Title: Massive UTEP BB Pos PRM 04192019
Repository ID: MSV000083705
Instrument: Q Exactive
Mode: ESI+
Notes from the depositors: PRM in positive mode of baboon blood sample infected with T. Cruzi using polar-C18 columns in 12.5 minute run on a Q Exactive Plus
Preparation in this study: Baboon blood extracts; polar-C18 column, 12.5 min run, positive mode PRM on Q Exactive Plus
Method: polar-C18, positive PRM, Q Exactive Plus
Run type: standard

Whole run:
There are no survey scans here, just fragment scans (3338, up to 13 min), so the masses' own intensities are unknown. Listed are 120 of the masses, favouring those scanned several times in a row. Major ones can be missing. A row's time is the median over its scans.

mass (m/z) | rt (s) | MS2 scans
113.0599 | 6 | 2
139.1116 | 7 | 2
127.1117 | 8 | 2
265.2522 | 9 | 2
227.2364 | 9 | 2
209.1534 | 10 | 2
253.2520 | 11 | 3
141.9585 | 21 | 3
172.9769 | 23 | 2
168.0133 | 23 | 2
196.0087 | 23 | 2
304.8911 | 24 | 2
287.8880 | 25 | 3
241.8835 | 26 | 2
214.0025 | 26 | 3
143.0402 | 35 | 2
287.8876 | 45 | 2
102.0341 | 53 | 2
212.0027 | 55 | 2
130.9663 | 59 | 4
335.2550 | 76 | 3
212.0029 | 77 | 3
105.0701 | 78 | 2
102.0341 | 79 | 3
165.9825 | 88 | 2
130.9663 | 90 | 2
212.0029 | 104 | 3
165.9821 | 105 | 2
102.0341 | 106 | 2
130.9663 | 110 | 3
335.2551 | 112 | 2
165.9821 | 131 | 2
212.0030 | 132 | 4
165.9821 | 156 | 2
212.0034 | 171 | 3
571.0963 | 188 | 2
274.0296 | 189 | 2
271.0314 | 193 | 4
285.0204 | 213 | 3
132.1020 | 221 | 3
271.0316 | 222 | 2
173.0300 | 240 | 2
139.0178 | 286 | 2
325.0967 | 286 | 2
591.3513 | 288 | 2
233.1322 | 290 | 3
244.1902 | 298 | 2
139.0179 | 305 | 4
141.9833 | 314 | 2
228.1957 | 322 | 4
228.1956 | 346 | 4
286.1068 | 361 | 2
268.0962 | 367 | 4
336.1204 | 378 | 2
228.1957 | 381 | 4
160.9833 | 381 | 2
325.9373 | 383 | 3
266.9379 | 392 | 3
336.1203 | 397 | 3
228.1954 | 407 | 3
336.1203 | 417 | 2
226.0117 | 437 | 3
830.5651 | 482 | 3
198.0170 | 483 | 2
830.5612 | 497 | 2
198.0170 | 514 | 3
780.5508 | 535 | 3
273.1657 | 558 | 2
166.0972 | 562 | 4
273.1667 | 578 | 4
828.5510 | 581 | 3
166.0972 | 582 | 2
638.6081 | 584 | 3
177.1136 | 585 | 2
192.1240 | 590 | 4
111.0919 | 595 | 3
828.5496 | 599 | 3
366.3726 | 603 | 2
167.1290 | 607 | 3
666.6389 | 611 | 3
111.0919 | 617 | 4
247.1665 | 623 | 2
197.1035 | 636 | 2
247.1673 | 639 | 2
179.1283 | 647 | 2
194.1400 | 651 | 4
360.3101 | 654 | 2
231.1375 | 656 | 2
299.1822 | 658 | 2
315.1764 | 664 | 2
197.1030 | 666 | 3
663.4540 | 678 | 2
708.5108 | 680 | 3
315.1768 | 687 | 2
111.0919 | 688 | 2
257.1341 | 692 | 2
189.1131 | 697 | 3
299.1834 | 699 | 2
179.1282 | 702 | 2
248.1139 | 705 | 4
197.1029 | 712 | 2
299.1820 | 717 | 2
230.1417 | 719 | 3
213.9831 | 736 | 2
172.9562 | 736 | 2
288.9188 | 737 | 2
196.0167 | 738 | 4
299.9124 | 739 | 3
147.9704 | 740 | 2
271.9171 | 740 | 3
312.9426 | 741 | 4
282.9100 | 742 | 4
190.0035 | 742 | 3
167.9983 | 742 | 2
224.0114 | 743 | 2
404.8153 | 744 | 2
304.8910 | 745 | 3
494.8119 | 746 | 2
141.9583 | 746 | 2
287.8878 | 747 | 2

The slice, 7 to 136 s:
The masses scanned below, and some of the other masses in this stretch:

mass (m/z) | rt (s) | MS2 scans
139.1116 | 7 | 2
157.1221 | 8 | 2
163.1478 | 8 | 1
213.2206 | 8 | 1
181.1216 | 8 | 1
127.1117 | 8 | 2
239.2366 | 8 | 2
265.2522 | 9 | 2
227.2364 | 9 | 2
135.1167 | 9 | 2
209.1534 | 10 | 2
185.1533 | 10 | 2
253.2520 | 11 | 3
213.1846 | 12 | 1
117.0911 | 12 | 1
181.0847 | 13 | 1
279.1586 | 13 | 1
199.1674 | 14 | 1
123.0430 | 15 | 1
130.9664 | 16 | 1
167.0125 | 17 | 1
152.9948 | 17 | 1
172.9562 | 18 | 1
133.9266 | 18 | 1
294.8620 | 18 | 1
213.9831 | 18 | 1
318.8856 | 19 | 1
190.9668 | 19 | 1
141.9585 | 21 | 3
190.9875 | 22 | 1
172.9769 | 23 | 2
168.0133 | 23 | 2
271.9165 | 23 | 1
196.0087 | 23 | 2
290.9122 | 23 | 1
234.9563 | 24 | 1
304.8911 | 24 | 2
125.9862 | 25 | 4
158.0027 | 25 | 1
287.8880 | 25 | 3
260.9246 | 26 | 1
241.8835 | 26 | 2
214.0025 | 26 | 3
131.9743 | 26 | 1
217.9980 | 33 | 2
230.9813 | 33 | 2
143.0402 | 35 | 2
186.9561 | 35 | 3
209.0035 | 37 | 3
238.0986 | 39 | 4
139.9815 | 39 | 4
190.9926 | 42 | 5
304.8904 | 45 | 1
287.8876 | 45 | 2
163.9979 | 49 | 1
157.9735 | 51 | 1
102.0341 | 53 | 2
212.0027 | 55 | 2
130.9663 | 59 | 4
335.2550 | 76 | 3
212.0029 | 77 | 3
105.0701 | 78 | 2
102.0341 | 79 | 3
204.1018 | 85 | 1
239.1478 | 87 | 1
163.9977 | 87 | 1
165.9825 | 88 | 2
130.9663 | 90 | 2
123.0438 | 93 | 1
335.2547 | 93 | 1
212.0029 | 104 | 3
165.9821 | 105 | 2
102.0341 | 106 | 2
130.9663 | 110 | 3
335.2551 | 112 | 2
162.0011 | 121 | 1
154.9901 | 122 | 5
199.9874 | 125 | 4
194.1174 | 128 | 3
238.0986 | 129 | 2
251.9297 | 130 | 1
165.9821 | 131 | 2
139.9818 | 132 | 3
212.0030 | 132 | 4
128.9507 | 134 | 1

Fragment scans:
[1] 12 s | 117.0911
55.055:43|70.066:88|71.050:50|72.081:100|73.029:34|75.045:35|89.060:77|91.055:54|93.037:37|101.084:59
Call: Mass differences fit C2H4 to 89.060, C3H6 to 75.045, C2H6O to 71.050. Small ions: 89.060 C4H9O2+, 75.045 C3H7O2+, 73.029 C3H5O2+, 72.081 C4H10N+, 71.050 C4H7O+, 70.066 C4H8N+, 55.055 C4H7+. Commonly read as 89.060 (polyethylene glycol unit), 70.066 (proline immonium), though other structures fit. No formula scored well. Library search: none.

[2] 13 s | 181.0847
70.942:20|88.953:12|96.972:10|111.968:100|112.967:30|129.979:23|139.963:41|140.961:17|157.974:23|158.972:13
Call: Best ion formula, uncertain: C10H13O3+. This spectrum alone may not be enough to confirm it. Much of the strong signal is not assigned to this ion.

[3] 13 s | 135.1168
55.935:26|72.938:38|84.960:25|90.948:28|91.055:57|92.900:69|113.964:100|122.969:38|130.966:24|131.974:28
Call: Best ion formula, uncertain: C10H15+. Much of the strong signal is not assigned to this ion.

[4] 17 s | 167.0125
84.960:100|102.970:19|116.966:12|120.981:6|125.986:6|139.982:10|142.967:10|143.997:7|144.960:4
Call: Reads as inorganic or metal-containing ion.

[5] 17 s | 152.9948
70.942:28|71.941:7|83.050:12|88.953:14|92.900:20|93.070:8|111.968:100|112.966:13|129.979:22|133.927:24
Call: No formula scored well. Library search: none.

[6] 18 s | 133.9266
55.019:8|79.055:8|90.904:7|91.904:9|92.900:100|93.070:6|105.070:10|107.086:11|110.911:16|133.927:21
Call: Reads as inorganic or metal-containing ion.

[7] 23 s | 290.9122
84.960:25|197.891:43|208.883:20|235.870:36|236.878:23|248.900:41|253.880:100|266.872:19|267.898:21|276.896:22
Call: Reads as inorganic or metal-containing ion.

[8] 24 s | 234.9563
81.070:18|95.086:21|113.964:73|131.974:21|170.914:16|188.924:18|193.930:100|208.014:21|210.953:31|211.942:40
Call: Reads as inorganic or metal-containing ion.

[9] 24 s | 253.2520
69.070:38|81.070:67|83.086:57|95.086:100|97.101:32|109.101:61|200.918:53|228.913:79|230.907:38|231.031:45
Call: Ion C17H33O+, likely [M+H]+ of C17H32O; structure open.
Peak assignments: 109.101 C8H13+ | 97.101 C7H13+ | 95.086 C7H11+ | 83.086 C6H11+ | 81.070 C6H9+ | 69.070 C5H9+

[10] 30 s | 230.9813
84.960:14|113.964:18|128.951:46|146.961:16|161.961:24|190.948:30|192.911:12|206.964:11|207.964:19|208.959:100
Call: Reads as inorganic or metal-containing ion.

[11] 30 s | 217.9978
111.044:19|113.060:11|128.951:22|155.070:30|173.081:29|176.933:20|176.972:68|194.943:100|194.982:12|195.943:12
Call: Reads as inorganic or metal-containing ion.

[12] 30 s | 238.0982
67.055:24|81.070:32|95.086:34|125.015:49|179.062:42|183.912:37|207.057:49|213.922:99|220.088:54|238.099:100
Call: The ion is C13H17ClNO+. Class: Benzene and substituted derivatives.
Peak assignments: 238.099 precursor | 220.088 C13H15ClN+ (H2O lost) | 207.057 C12H12ClO+ (CH5N lost) | 179.062 C11H12Cl+ (C2H5NO lost) | 125.015 C7H6Cl+ | 95.086 C7H11+ | 81.070 C6H9+ | 67.055 C5H7+

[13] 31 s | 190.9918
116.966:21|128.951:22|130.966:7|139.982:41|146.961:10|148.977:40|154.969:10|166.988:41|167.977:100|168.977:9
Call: Reads as inorganic or metal-containing ion.

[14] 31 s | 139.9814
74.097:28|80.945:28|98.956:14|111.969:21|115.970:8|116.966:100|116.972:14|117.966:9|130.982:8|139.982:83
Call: Reads as inorganic or metal-containing ion.

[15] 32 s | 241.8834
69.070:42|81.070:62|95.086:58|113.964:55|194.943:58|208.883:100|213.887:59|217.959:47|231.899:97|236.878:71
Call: Reads as inorganic or metal-containing ion.

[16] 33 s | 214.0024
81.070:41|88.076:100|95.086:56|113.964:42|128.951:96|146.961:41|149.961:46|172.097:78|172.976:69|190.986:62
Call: Likely iron adduct ion: FeC6H10N2O3+. A better scan would help confirm this.

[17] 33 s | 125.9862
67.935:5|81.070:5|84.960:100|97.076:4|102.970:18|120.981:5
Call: Likely calcium adduct ion: CaC3H4NO2+.

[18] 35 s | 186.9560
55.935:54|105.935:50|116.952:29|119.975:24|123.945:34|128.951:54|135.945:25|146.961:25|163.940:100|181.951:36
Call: Reads as inorganic or metal-containing ion.

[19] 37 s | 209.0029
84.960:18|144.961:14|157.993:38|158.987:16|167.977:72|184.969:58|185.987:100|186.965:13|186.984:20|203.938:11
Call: Reads as inorganic or metal-containing ion.

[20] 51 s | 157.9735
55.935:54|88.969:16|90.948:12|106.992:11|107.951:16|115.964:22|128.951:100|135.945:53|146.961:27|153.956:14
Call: Reads as inorganic or metal-containing ion.

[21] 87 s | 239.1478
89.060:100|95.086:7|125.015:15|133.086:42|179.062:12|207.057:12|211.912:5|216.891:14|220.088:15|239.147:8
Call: Small ions: 95.086 C7H11+, 89.060 C4H9O2+. Commonly read as 89.060 (polyethylene glycol unit), though other structures fit. Candidate ion formulas, none certain: C10H23O6+ 0.24. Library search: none.

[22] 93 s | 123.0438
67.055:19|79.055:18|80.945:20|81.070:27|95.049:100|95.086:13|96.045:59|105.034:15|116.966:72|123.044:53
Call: Ion C7H7O2+, likely [M+H]+ of C7H6O2; structure open.

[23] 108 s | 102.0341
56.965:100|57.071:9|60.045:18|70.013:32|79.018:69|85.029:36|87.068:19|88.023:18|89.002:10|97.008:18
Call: No formula scored well. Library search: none.

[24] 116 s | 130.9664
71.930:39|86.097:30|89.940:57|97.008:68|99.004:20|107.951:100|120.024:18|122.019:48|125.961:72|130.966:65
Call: Likely iron adduct ion: FeC2H5NO2+.

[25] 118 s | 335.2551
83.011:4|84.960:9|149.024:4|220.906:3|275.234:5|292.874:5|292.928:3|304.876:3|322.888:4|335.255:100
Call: Best ion formula, uncertain: C19H36NaO3+. Another ion of the same compound would help confirm this.

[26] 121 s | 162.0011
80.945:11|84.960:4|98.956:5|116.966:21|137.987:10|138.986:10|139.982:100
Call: Reads as inorganic or metal-containing ion.

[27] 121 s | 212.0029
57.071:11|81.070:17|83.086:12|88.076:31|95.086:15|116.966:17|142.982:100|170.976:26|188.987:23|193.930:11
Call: No formula scored well. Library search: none.

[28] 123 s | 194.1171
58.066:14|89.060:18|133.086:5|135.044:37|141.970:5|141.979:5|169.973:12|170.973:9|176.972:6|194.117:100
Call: Ion C11H16NO2+, likely [M+H]+ of C11H15NO2; structure open.
Possible structures for C11H15NO2 [M+H]+ (probability): CNC(C)Cc1cccc(C(=O)O)c1 (in silico) 11% | 1,3-Benzodioxolylbutanamine, CCC(N)Cc1ccc2c(c1)OCO2 8% | none of these 81%
Peak assignments: 194.117 precursor | 135.044 C8H7O2+ (C3H9N lost) | 58.066 C3H8N+

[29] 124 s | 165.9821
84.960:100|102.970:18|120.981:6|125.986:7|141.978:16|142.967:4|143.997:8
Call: Reads as inorganic or metal-containing ion.

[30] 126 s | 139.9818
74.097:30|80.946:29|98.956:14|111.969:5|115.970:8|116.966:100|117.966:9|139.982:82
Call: Reads as inorganic or metal-containing ion.

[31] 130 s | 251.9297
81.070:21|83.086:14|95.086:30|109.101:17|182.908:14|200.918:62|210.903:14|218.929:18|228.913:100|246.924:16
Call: Reads as inorganic or metal-containing ion.

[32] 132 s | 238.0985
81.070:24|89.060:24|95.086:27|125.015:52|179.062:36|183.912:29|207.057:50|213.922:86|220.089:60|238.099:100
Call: The ion is C13H17ClNO+. Class: Benzene and substituted derivatives.
Peak assignments: 238.099 precursor | 220.089 C13H15ClN+ (H2O lost) | 207.057 C12H12ClO+ (CH5N lost) | 179.062 C11H12Cl+ (C2H5NO lost) | 125.015 C7H6Cl+ | 95.086 C7H11+ | 81.070 C6H9+

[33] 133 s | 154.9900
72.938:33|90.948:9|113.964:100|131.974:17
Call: Reads as inorganic or metal-containing ion.

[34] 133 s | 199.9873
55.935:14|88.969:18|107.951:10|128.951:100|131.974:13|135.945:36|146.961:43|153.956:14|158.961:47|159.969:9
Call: Reads as inorganic or metal-containing ion.

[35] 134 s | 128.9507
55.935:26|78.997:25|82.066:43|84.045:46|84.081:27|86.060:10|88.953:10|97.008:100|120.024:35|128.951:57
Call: No formula scored well. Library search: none.

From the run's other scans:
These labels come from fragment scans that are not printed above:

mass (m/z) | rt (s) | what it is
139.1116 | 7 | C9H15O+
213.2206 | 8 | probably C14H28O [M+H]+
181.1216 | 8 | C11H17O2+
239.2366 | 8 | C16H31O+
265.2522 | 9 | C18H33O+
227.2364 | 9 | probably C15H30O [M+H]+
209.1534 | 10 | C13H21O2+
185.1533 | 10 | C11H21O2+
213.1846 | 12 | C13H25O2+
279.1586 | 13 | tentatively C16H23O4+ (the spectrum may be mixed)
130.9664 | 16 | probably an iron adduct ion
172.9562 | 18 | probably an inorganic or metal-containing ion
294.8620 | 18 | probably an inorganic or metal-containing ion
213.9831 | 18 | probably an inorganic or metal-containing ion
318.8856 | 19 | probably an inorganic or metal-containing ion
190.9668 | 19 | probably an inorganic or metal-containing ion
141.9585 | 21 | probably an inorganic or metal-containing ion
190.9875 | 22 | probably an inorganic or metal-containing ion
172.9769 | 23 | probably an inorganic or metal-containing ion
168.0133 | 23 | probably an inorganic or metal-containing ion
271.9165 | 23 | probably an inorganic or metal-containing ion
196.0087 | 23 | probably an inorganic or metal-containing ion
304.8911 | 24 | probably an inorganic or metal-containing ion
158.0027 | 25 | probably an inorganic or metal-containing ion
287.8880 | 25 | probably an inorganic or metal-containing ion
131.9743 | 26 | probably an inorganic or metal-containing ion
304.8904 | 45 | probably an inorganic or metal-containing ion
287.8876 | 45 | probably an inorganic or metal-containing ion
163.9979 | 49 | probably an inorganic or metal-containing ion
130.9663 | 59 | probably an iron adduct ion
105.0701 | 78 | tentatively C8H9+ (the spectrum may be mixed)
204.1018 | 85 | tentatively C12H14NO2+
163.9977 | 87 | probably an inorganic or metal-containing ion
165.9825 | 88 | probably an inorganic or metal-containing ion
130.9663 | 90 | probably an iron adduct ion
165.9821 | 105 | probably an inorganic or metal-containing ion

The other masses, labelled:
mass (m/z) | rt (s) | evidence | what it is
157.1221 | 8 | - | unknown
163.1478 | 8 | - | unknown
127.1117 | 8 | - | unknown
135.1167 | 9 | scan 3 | tentatively C10H15+ (the spectrum may be mixed)
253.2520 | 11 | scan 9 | probably C17H32O [M+H]+
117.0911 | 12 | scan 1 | unknown
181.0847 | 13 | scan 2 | tentatively C10H13O3+ (the spectrum may be mixed)
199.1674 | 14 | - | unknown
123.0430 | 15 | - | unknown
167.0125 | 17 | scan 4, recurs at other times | probably an inorganic or metal-containing ion (perhaps background, or a peak's tail)
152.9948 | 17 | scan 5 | unknown
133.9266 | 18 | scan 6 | probably an inorganic or metal-containing ion
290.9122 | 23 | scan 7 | probably an inorganic or metal-containing ion
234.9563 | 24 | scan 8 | probably an inorganic or metal-containing ion
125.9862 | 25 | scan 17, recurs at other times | probably a calcium adduct ion (perhaps background, or a peak's tail)
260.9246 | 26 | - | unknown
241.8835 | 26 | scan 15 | probably an inorganic or metal-containing ion
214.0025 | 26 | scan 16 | probably an iron adduct ion
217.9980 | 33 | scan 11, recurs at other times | probably an inorganic or metal-containing ion (perhaps background, or a peak's tail)
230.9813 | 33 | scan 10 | probably an inorganic or metal-containing ion
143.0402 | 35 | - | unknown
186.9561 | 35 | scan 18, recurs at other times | probably an inorganic or metal-containing ion (perhaps background, or a peak's tail)
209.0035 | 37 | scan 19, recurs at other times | probably an inorganic or metal-containing ion (perhaps background, or a peak's tail)
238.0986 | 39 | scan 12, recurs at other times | C13H17ClNO+ (perhaps background, or a peak's tail)
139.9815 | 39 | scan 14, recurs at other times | probably an inorganic or metal-containing ion (perhaps background, or a peak's tail)
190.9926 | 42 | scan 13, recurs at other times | probably an inorganic or metal-containing ion (perhaps background, or a peak's tail)
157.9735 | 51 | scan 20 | probably an inorganic or metal-containing ion
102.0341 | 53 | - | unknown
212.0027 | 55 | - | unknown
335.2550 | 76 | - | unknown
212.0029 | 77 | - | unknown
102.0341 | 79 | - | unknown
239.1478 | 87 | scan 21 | unknown
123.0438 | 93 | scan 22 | probably C7H6O2 [M+H]+
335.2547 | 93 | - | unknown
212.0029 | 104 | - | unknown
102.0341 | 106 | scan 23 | unknown
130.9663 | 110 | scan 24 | probably an iron adduct ion
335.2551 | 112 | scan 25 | tentatively C19H36NaO3+
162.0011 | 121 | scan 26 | probably an inorganic or metal-containing ion
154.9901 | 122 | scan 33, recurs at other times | probably an inorganic or metal-containing ion (perhaps background, or a peak's tail)
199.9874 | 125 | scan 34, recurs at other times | probably an inorganic or metal-containing ion (perhaps background, or a peak's tail)
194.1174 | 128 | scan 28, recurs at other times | probably C11H15NO2 [M+H]+ (perhaps background, or a peak's tail)
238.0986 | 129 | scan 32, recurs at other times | C13H17ClNO+ (perhaps background, or a peak's tail)
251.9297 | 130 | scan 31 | probably an inorganic or metal-containing ion
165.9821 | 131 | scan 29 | probably an inorganic or metal-containing ion
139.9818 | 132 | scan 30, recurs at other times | probably an inorganic or metal-containing ion (perhaps background, or a peak's tail)
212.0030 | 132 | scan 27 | unknown
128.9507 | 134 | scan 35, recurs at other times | unknown (perhaps background, or a peak's tail)